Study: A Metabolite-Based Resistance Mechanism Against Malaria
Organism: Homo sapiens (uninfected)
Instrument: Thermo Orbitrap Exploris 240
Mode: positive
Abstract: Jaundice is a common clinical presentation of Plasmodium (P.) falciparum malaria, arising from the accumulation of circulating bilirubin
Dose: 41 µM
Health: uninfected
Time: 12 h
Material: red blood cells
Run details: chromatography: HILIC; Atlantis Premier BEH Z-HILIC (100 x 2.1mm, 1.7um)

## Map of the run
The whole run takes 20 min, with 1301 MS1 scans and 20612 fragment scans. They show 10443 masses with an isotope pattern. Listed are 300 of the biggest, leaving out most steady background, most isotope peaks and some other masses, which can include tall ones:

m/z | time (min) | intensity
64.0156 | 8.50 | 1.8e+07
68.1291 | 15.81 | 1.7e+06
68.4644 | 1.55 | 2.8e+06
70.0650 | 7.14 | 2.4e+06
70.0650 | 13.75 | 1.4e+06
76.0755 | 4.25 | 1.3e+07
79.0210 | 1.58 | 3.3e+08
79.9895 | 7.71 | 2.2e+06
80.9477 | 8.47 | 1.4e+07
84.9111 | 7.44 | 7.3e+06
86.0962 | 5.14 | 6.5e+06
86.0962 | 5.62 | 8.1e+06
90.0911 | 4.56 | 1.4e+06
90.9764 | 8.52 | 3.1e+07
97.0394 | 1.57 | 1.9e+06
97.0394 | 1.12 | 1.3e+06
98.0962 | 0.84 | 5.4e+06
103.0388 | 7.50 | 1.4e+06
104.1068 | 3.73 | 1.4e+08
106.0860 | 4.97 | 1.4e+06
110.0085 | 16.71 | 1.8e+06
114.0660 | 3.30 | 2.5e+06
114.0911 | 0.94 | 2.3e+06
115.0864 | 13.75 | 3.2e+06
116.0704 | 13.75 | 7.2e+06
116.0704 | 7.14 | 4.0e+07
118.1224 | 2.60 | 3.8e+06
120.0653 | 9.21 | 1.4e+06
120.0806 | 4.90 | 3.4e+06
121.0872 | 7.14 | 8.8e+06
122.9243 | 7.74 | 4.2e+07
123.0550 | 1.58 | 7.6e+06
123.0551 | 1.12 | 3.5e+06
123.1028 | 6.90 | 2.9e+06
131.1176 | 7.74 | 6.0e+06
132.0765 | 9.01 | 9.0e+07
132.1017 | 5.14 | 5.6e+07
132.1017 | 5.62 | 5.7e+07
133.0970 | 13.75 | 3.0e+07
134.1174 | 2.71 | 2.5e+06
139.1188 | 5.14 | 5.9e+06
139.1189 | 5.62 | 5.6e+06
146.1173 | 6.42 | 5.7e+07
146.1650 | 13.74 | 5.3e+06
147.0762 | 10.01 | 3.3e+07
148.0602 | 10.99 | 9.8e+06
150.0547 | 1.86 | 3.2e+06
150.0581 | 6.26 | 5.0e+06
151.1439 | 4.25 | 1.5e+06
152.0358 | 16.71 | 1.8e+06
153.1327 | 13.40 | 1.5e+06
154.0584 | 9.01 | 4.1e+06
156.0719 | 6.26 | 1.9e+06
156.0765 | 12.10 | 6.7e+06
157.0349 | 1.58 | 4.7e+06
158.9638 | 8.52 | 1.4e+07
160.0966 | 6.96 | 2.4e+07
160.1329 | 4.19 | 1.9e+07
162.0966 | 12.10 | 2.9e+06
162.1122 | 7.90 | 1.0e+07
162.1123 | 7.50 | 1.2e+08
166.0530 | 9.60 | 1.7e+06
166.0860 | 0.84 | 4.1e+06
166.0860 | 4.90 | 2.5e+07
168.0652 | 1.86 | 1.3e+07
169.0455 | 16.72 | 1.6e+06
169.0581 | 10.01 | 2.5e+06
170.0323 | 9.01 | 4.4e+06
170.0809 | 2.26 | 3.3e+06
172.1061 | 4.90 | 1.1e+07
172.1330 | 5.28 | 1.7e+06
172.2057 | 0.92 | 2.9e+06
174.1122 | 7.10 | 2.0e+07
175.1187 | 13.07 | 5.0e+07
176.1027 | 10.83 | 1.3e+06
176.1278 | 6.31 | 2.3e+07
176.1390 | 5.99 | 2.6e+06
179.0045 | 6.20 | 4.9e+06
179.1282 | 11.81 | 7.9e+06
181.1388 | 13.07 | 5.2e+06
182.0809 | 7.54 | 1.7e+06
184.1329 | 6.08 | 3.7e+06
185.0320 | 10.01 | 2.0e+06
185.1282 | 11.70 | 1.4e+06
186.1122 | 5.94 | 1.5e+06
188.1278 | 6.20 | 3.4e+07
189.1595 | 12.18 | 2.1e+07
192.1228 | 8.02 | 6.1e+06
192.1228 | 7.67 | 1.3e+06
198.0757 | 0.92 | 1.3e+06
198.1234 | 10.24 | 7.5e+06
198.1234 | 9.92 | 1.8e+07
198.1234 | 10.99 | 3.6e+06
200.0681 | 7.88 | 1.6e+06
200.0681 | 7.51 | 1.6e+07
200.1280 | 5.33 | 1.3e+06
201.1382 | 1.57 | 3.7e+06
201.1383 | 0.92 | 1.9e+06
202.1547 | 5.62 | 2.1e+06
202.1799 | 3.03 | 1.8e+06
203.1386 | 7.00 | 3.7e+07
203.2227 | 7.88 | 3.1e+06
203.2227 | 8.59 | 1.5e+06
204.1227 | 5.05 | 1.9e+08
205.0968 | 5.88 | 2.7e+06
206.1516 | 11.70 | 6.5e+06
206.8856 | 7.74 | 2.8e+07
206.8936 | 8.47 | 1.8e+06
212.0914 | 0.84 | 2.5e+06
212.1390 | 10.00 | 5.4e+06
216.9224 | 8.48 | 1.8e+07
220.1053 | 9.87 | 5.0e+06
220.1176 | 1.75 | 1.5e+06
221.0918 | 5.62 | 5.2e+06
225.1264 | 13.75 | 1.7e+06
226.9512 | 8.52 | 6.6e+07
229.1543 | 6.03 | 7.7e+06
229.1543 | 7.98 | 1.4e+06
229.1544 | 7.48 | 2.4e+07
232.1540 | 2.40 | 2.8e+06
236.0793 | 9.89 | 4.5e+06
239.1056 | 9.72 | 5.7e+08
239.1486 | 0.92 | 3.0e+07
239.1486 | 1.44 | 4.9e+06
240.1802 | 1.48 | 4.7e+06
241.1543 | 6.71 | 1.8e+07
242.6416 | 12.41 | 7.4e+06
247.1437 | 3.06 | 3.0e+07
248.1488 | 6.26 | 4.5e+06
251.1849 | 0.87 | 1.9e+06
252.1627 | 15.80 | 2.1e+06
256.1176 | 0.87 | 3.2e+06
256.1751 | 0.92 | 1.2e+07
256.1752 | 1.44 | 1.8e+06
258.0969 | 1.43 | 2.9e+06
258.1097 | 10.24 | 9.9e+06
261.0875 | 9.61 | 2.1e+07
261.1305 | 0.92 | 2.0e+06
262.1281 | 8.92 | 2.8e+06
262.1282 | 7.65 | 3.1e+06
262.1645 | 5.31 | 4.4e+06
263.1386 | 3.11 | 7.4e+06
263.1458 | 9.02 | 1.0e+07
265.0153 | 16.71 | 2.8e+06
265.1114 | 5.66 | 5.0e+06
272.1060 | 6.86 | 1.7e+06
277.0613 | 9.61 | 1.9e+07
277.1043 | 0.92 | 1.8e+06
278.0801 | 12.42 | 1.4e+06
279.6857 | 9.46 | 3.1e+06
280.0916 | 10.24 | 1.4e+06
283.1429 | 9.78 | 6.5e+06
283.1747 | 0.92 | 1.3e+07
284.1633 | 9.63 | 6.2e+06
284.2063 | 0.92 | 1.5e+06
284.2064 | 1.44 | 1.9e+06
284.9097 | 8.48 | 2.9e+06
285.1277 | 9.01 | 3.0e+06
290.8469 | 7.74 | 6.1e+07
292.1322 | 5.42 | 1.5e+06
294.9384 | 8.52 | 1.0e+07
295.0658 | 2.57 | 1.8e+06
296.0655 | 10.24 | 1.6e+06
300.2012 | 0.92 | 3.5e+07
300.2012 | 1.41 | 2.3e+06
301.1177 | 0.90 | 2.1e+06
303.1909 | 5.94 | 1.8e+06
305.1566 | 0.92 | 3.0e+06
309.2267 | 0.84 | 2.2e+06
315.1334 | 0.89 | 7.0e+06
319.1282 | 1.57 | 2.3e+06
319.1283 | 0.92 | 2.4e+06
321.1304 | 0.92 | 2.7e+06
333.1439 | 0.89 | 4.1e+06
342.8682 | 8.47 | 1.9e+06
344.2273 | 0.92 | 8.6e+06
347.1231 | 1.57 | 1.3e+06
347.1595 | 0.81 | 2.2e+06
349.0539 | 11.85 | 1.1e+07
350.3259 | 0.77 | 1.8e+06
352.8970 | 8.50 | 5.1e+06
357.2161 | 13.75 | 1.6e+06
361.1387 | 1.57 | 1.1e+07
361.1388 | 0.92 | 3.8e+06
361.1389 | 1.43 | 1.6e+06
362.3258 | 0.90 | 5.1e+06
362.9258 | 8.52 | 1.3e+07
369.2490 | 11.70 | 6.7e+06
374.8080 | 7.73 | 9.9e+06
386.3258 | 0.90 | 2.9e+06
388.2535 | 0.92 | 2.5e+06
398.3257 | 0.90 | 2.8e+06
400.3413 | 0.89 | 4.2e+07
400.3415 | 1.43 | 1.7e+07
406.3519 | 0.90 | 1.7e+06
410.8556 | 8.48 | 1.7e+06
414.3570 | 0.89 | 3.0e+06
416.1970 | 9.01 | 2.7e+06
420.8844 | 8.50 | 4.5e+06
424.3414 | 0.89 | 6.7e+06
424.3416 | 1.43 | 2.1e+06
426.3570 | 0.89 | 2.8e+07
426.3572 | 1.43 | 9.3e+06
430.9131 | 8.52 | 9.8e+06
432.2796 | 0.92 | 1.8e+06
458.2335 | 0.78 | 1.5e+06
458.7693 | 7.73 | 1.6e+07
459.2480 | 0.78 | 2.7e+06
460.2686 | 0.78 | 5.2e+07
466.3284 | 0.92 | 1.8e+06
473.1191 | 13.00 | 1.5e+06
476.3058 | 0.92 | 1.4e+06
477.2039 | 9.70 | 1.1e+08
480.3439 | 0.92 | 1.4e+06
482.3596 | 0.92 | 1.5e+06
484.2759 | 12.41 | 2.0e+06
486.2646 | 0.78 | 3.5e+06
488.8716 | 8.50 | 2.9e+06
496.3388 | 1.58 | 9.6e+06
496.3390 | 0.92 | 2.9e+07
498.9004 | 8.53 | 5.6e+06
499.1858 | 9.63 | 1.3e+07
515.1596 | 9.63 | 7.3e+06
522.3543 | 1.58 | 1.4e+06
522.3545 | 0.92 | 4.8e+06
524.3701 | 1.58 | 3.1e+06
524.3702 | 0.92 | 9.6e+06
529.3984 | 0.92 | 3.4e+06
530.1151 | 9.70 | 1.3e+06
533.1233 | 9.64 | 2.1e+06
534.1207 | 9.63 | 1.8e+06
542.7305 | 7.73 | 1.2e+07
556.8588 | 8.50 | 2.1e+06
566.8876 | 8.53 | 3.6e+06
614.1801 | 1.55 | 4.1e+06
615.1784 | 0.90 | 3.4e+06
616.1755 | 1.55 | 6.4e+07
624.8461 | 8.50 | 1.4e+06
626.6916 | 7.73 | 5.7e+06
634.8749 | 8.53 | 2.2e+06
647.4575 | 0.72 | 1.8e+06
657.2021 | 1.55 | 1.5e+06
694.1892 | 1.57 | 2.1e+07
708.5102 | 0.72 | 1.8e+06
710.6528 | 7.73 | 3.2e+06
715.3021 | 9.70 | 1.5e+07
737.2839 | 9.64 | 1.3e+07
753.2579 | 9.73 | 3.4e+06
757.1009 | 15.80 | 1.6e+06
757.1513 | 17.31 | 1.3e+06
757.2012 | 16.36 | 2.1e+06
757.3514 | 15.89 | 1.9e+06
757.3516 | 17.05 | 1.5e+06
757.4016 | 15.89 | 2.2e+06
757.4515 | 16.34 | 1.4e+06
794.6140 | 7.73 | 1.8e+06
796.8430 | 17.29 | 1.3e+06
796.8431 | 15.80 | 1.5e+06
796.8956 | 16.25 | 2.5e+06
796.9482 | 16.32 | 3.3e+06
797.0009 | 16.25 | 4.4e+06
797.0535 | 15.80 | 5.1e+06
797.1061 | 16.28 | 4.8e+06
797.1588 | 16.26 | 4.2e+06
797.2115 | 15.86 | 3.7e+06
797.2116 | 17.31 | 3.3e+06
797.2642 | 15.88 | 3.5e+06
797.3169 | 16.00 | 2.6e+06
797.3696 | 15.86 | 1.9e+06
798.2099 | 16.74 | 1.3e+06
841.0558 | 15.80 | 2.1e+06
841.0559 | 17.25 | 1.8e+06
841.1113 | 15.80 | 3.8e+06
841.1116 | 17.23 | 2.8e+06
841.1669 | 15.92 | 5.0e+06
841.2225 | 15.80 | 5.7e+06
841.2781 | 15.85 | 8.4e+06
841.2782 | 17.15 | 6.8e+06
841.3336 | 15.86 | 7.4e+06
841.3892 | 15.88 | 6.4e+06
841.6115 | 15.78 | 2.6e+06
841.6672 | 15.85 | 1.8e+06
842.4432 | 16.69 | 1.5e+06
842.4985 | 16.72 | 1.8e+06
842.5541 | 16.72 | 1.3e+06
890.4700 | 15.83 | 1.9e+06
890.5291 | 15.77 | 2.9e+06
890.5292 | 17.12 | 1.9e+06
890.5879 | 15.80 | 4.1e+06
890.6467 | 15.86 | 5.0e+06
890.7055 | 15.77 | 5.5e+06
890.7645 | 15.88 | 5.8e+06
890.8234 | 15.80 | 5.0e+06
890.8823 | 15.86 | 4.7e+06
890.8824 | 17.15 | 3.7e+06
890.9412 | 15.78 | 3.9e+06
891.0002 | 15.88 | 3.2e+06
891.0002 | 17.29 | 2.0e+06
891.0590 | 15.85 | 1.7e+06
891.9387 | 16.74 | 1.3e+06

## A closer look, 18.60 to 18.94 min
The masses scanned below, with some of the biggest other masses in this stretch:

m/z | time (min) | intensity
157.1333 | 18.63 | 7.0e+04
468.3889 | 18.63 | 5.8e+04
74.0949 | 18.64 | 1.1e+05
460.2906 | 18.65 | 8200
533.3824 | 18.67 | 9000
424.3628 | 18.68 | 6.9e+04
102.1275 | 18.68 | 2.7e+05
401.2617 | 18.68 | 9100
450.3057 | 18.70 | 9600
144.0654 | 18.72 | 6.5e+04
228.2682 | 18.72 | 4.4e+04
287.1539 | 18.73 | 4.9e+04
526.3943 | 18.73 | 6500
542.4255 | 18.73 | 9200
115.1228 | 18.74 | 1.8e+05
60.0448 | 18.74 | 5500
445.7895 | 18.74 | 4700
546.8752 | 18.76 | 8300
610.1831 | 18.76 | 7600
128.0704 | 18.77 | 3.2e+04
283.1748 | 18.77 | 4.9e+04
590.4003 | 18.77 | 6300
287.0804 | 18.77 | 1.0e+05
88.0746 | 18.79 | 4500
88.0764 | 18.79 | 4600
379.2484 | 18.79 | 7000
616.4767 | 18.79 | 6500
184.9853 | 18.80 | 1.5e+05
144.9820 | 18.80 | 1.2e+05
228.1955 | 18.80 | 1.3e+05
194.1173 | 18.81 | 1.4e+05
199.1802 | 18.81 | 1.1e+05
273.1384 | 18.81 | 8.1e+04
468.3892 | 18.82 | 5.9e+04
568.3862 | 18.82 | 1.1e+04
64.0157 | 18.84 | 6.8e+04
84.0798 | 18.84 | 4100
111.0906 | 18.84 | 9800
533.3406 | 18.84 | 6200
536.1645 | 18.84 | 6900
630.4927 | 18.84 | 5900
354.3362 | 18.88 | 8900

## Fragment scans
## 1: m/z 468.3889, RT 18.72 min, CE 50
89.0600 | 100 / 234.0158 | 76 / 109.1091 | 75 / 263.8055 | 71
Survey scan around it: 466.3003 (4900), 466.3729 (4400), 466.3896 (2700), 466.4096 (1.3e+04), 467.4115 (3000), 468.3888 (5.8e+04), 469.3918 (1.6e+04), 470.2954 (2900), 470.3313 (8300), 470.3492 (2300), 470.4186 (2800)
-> Ion formula probably C24H54NO7+. This scan alone may not settle the call.

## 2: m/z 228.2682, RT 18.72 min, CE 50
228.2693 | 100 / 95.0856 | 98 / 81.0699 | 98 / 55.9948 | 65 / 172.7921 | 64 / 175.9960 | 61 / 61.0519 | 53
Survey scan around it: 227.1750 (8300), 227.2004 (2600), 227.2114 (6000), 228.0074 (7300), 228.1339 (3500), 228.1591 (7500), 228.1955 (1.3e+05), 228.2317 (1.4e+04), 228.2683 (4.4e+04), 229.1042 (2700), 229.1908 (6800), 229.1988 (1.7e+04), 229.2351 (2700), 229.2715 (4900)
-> Ion formula probably C15H34N+. The spectrum may be mixed.

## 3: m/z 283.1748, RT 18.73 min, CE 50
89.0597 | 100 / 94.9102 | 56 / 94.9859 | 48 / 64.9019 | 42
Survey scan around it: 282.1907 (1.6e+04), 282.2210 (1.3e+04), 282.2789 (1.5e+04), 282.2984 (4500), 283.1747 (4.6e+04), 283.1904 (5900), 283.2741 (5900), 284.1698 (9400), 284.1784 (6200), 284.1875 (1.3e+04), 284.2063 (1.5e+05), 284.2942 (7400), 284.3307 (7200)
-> Ion formula probably C12H27O7+. Some main peaks are unassigned, so the spectrum may be mixed.

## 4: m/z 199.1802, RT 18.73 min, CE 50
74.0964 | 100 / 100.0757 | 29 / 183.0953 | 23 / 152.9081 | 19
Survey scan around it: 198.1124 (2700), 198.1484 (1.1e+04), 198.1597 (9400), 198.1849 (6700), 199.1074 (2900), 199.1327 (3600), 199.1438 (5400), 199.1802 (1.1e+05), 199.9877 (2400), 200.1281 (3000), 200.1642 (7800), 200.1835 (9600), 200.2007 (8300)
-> C11H23N2O+; most likely C11H22N2O as [M+H]+. No structure assigned. Estimated probability 0.81. Class: Organic carbonic acids and derivatives.
Peaks:
  m/z 100.0757 C5H10NO+ (C6H13N lost)
  m/z 74.0964 C4H12N+
Chance of each structure for C11H22N2O [M+H]+:
  3-cyclohexyl-1,1-diethylurea, CCN(CC)C(=O)NC1CCCCC1 (0.28)
  none of these (0.72)

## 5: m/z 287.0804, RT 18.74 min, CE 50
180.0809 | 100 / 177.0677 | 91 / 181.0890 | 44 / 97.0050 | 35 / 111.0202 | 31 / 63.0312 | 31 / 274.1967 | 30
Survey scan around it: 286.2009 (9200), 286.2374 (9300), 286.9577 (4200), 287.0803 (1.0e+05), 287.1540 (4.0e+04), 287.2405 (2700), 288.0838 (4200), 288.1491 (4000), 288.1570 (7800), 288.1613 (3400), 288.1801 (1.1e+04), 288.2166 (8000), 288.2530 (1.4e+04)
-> Ion formula probably C9H21O6P2+. This scan alone may not settle the call.

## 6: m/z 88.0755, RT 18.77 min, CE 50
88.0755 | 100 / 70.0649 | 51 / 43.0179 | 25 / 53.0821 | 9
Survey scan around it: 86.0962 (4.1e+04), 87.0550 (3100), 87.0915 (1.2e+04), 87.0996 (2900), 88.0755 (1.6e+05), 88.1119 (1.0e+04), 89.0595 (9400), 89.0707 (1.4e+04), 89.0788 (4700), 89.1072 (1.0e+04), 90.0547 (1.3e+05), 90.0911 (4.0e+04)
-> C4H10NO+; most likely C4H9NO as [M+H]+. No structure assigned. Estimated probability 0.81.
Peaks:
  m/z 88.0755 C4H10NO+ (precursor)
  m/z 70.0649 C4H8N+ (H2O lost)
  m/z 43.0179 C2H3O+ (C2H7N lost)
Chance of each structure for C4H9NO [M+H]+:
  3-aminobut-3-en-2-ol, C=C(N)C(C)O (0.15)
  2-(1-Aziridinyl)ethanol, OCCN1CC1 (0.05)
  (1-methylaziridin-2-yl)methanol, CN1CC1CO (0.04)
  none of these (0.76)

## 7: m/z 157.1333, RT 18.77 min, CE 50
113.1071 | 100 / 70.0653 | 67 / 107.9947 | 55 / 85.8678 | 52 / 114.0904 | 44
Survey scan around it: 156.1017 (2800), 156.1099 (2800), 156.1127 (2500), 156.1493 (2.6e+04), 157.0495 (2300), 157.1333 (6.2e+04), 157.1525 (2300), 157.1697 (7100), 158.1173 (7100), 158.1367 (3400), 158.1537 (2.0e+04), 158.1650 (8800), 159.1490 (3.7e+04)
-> C8H17N2O+; most likely C8H16N2O as [M+H]+. No structure assigned. Estimated probability 0.79.
Peaks:
  m/z 114.0904 C6H12NO+ (C2H5N lost)
  m/z 113.1071 C6H13N2+ (C2H4O lost)
  m/z 70.0653 C4H8N+ (C4H9NO lost)

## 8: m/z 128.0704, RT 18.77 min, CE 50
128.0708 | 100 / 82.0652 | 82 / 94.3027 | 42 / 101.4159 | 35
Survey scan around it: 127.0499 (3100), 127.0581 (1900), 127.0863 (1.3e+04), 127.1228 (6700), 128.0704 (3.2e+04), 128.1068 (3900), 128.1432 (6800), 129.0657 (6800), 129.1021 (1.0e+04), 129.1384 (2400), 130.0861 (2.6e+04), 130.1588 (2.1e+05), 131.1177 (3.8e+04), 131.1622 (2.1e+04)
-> C6H10NO2+; most likely C6H9NO2 as [M+H]+. No structure assigned. This scan alone may not settle the call. Estimated probability 0.76.
Peaks:
  m/z 128.0708 C6H10NO2+ (precursor)
  m/z 82.0652 C5H8N+ (CH2O2 lost)
Chance of each structure for C6H9NO2 [M+H]+:
  2,3,4,5-tetrahydropyridine-2-carboxylic acid, O=C(O)C1CCCC=N1 (0.19)
  4-Methylene-proline, C=C1CNC(C(=O)O)C1 (0.08)
  Baikiain, O=C(O)C1CC=CCN1 (0.03)
  none of these (0.70)

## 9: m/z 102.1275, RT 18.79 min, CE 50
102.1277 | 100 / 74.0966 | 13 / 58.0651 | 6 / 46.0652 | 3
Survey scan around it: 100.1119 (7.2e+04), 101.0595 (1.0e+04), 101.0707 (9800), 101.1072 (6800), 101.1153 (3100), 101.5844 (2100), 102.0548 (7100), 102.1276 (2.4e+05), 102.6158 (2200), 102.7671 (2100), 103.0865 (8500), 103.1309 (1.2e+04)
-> [M+H]+ of C6H15N, probably Triethylamine, CCN(CC)CC. Estimated probability 0.71.
Peaks:
  m/z 102.1277 C6H16N+ (precursor)
  m/z 74.0966 C4H12N+ (C2H4 lost)
  m/z 58.0651 C3H8N+ (C3H8 lost)
  m/z 46.0652 C2H8N+ (C4H8 lost)
Chance of each structure for C6H15N [M+H]+:
  Triethylamine, CCN(CC)CC (0.71)
  none of these (0.29)

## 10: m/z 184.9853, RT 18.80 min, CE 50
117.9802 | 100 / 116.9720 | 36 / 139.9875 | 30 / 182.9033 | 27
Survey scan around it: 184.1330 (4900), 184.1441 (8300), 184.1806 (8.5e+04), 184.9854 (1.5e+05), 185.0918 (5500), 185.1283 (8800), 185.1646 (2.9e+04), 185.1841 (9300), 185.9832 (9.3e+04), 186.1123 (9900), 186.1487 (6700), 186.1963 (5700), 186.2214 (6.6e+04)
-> Likely inorganic or metal-containing ion. Estimated probability 0.65.

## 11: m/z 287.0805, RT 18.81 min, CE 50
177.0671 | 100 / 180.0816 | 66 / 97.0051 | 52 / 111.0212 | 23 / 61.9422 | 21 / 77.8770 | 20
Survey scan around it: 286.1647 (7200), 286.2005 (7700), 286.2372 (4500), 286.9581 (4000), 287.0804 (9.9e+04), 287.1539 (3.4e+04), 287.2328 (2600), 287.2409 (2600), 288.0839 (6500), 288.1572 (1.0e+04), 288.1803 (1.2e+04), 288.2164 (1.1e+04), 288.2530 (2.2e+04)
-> Tentatively CCC1(COP(C)(=O)OC)COP(C)(=O)OC1 (C9H20O6P2, [M+H]+). This scan alone may not settle the call. Estimated probability 0.66.
Peaks:
  m/z 177.0671 C7H14O3P+
  m/z 111.0212 C2H8O3P+
  m/z 97.0051 CH6O3P+
Chance of each structure for C9H20O6P2 [M+H]+:
  CCC1(COP(C)(=O)OC)COP(C)(=O)OC1 (0.66)
  none of these (0.34)

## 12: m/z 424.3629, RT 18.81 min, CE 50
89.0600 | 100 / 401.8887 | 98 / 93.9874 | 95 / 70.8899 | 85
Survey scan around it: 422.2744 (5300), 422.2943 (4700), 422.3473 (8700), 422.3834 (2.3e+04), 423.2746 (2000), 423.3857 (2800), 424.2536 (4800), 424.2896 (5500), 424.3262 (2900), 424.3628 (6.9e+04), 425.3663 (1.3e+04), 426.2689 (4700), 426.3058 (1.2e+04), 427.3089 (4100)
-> Ion formula probably C22H50NO6+. This scan alone may not settle the call. Some main peaks are unassigned, so the spectrum may be mixed.

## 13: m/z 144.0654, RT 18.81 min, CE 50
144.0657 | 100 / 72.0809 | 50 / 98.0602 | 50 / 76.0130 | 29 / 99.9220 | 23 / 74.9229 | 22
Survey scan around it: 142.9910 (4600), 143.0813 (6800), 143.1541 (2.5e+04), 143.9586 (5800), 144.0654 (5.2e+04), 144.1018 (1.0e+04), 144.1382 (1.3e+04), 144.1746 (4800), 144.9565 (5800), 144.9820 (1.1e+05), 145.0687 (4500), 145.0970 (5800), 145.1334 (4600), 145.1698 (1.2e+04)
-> C6H10NO3+; most likely C6H9NO3 as [M+H]+. No structure assigned. Estimated probability 0.81.
Peaks:
  m/z 144.0657 C6H10NO3+ (precursor)
  m/z 98.0602 C5H8NO+ (CH2O2 lost)
  m/z 72.0809 C4H10N+ (C2O3 lost)
Chance of each structure for C6H9NO3 [M+H]+:
  Trimethadione, CN1C(=O)OC(C)(C)C1=O (0.35)
  none of these (0.65)

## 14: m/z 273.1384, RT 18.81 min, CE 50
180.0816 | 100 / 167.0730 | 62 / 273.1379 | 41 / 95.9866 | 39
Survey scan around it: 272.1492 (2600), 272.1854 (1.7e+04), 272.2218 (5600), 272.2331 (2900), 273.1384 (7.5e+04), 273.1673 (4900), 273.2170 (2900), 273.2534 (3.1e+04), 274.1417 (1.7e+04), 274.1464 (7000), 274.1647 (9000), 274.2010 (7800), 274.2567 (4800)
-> The ion is C19H17N2+. This scan alone may not settle the call. Estimated probability 0.97.
Peaks:
  m/z 273.1379 C19H17N2+ (precursor)
  m/z 180.0816 C13H10N+ (C6H7N lost)
  m/z 167.0730 C12H9N+•
Chance of each structure for C19H16N2 [M+H]+:
  9-(2-pyridin-2-ylethyl)carbazole, c1ccc(CCn2c3ccccc3c3ccccc32)nc1 (0.07)
  9-(2-pyridin-4-ylethyl)carbazole, c1ccc2c(c1)c1ccccc1n2CCc1ccncc1 (0.05)
  none of these (0.88)

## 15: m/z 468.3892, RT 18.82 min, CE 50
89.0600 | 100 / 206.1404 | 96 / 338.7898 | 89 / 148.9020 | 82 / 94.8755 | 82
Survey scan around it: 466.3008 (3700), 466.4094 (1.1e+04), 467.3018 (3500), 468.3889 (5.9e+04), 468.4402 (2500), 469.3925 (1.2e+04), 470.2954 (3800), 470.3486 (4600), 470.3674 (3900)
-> Ion formula probably C24H54NO7+. This scan alone may not settle the call. Some main peaks are unassigned, so the spectrum may be mixed.

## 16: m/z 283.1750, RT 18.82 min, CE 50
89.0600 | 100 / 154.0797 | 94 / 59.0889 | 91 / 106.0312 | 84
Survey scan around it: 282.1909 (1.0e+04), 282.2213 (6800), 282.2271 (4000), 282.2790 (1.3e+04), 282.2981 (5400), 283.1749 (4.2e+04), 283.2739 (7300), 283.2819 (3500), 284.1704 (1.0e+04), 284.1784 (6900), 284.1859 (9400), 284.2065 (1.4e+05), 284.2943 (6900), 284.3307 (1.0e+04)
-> Ion formula probably C12H27O7+. This scan alone may not settle the call. Some main peaks are unassigned, so the spectrum may be mixed.

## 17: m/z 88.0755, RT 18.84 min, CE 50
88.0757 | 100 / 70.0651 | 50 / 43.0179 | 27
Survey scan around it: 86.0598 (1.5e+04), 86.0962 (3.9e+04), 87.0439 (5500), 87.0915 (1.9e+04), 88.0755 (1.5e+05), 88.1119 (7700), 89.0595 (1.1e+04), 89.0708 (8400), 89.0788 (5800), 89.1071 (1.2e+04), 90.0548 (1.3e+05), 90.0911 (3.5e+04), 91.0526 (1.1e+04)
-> C4H10NO+; most likely C4H9NO as [M+H]+. No structure assigned. Estimated probability 0.88.
Peaks:
  m/z 88.0757 C4H10NO+ (precursor)
  m/z 70.0651 C4H8N+ (H2O lost)
  m/z 43.0179 C2H3O+ (C2H7N lost)
Chance of each structure for C4H9NO [M+H]+:
  Dimethylacetamide, CC(=O)N(C)C (0.12)
  3-aminobutan-2-one, CC(=O)C(C)N (0.07)
  pyrrolidin-3-ol, OC1CCNC1 (0.04)
  2-(1-Aziridinyl)ethanol, OCCN1CC1 (0.03)
  none of these (0.74)

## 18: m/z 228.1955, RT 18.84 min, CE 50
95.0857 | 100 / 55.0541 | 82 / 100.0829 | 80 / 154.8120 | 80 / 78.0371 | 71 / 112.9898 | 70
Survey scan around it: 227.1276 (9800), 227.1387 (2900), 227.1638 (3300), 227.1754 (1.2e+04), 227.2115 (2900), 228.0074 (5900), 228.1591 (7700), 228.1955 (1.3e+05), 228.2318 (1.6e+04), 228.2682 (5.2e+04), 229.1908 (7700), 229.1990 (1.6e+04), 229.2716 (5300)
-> The ion is C13H26NO2+.

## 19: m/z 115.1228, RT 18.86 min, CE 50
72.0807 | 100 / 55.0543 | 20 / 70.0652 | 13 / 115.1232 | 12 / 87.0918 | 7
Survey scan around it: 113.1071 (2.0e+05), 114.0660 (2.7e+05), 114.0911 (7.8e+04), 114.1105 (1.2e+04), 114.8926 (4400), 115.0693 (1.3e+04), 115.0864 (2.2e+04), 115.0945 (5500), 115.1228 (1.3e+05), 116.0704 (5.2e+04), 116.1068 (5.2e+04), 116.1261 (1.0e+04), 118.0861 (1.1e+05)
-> C6H15N2+; most likely C6H14N2 as [M+H]+. No structure assigned. Estimated probability 0.74.
Peaks:
  m/z 115.1232 C6H15N2+ (precursor)
  m/z 87.0918 C4H11N2+ (C2H4 lost)
  m/z 72.0807 C4H10N+ (C2H5N lost)
  m/z 70.0652 C4H8N+ (C2H7N lost)
  m/z 55.0543 C4H7+ (C2H8N2 lost)
Chance of each structure for C6H14N2 [M+H]+:
  2,4,5-trimethylimidazolidine, CC1NC(C)C(C)N1 (0.05)
  2-methyl-1,3-diazepane, CC1NCCCCN1 (0.04)
  N'-ethenylbutane-1,4-diamine, C=CNCCCCN (0.04)
  2-(aziridin-1-yl)-2-methylpropan-1-amine, CC(C)(CN)N1CC1 (0.03)
  none of these (0.84)

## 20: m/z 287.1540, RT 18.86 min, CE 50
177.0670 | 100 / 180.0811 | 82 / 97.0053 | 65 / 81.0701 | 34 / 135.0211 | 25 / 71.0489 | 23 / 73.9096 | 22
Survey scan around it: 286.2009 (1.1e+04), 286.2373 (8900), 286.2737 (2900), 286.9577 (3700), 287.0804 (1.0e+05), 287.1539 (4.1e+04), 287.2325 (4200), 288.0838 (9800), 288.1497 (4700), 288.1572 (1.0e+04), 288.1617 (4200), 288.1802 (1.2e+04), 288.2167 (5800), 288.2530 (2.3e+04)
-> Fragments with one fitting formula: 81.0701 C6H9+, 71.0489 C4H7O+. The spectrum may be mixed.

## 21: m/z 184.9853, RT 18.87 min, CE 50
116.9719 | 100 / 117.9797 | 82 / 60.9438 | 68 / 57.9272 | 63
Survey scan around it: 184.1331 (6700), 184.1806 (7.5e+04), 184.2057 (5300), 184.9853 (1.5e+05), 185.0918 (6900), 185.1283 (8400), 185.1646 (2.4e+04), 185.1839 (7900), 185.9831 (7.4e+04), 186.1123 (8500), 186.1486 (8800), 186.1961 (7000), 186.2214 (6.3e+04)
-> Likely inorganic or metal-containing ion. Estimated probability 0.65.

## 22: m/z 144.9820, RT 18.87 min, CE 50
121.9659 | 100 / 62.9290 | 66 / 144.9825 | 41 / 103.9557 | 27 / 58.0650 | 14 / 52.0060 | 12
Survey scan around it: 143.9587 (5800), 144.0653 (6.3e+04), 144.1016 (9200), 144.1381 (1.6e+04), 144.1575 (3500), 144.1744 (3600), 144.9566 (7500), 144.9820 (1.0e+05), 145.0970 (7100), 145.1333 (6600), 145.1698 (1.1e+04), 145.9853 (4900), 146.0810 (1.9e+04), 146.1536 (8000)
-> Likely inorganic or metal-containing ion. Estimated probability 0.65.

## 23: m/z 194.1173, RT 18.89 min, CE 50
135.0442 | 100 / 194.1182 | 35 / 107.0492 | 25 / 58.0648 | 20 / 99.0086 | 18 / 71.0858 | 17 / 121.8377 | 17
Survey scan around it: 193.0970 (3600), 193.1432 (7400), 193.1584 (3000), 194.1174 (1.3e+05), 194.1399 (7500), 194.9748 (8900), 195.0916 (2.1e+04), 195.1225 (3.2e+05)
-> Neutral losses: C3H9N to 135.0442. Fragments with one fitting formula: 107.0492 C7H7O+, 71.0858 C5H11+, 58.0648 C3H8N+.

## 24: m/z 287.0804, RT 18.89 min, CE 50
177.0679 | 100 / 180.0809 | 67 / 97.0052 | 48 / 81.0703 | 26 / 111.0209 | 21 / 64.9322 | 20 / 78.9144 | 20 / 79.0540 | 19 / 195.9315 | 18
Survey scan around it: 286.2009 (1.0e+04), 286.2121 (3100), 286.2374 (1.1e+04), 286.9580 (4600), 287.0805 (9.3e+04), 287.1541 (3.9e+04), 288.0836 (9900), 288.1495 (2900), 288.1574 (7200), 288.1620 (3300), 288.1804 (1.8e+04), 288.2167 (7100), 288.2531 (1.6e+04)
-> Ion formula probably C9H21O6P2+. Estimated probability 0.70.
Peaks:
  m/z 177.0679 C7H14O3P+
  m/z 111.0209 C2H8O3P+
  m/z 97.0052 CH6O3P+
  m/z 81.0703 C6H9+
  m/z 79.0540 C6H7+
Chance of each structure for C9H20O6P2 [M+H]+:
  CCC1(COP(C)(=O)OC)COP(C)(=O)OC1 (0.26)
  none of these (0.74)

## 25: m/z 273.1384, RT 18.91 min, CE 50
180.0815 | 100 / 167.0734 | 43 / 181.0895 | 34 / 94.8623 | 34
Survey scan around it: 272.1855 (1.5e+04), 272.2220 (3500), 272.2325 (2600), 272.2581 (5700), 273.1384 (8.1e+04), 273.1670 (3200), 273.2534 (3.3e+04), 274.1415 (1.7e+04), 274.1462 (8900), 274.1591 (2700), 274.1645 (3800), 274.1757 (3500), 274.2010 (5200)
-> The ion is C19H17N2+. This scan alone may not settle the call. Estimated probability 0.94.
Peaks:
  m/z 180.0815 C13H10N+ (C6H7N lost)
  m/z 167.0734 C12H9N+•
Chance of each structure for C19H16N2 [M+H]+:
  N,N'-diphenylbenzenecarboximidamide, c1ccc(N=C(Nc2ccccc2)c2ccccc2)cc1 (0.12)
  N-(benzhydrylideneamino)aniline, c1ccc(NN=C(c2ccccc2)c2ccccc2)cc1 (0.05)
  none of these (0.83)

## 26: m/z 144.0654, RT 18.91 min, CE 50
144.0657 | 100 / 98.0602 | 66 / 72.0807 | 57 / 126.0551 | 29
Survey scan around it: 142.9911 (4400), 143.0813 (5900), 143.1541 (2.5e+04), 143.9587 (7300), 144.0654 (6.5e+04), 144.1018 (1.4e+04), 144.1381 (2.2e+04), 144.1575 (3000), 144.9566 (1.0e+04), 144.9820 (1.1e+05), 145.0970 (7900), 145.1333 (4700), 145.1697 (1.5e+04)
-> C6H10NO3+; most likely C6H9NO3 as [M+H]+. No structure assigned. Estimated probability 0.81.
Peaks:
  m/z 144.0657 C6H10NO3+ (precursor)
  m/z 126.0551 C6H8NO2+ (H2O lost)
  m/z 98.0602 C5H8NO+ (CH2O2 lost)
  m/z 72.0807 C4H10N+ (C2O3 lost)
Chance of each structure for C6H9NO3 [M+H]+:
  5,6-dimethylmorpholine-2,3-dione, CC1NC(=O)C(=O)OC1C (0.28)
  5,5-dimethyl-1,3-oxazinane-2,6-dione, CC1(C)CNC(=O)OC1=O (0.04)
  none of these (0.68)

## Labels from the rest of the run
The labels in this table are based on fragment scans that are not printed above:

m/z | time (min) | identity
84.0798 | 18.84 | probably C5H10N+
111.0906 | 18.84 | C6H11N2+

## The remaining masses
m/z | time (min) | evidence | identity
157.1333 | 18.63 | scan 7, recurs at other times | probably C8H16N2O [M+H]+ (perhaps background, or a peak's tail)
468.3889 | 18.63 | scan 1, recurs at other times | tentatively C24H54NO7+ (perhaps background, or a peak's tail)
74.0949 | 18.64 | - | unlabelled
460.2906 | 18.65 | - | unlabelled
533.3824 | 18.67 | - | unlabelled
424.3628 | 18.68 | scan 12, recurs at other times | tentatively C22H50NO6+ (the spectrum may be mixed) (perhaps background, or a peak's tail)
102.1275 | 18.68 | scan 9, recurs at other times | likely Triethylamine, C6H15N [M+H]+, usually a lab contaminant (perhaps background, or a peak's tail)
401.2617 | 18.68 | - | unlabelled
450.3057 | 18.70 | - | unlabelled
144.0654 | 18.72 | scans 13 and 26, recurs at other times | probably C6H9NO3 [M+H]+ (perhaps background, or a peak's tail)
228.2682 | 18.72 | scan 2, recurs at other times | tentatively C15H34N+ (the spectrum may be mixed) (perhaps background, or a peak's tail)
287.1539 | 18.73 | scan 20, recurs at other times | unlabelled (perhaps background, or a peak's tail)
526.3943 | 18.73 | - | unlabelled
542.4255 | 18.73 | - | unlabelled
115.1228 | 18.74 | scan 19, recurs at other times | probably C6H14N2 [M+H]+ (perhaps background, or a peak's tail)
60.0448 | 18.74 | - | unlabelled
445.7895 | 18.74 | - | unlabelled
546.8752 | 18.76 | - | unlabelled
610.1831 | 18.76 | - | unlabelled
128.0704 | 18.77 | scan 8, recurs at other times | probably C6H9NO2 [M+H]+ (perhaps background, or a peak's tail)
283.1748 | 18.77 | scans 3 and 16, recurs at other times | tentatively C12H27O7+ (the spectrum may be mixed) (perhaps background, or a peak's tail)
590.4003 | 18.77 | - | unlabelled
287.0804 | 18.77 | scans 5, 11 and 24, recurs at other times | tentatively CCC1(COP(C)(=O)OC)COP(C)(=O)OC1, C9H20O6P2 [M+H]+, usually a lab contaminant (perhaps background, or a peak's tail)
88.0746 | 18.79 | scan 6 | probably C4H9NO [M+H]+
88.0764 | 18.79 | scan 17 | probably C4H9NO [M+H]+
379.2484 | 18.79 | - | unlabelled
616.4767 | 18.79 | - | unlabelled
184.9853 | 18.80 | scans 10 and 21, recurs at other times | probably an inorganic or metal-containing ion (perhaps background, or a peak's tail)
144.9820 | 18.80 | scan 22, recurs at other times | probably an inorganic or metal-containing ion (perhaps background, or a peak's tail)
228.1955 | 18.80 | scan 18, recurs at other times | probably C13H26NO2+ (perhaps background, or a peak's tail)
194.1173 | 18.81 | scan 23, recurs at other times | unlabelled (perhaps background, or a peak's tail)
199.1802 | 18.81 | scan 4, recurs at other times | probably C11H22N2O [M+H]+ (perhaps background, or a peak's tail)
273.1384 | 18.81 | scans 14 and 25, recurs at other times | probably C19H17N2+ (perhaps background, or a peak's tail)
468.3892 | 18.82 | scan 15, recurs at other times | tentatively C24H54NO7+ (the spectrum may be mixed) (perhaps background, or a peak's tail)
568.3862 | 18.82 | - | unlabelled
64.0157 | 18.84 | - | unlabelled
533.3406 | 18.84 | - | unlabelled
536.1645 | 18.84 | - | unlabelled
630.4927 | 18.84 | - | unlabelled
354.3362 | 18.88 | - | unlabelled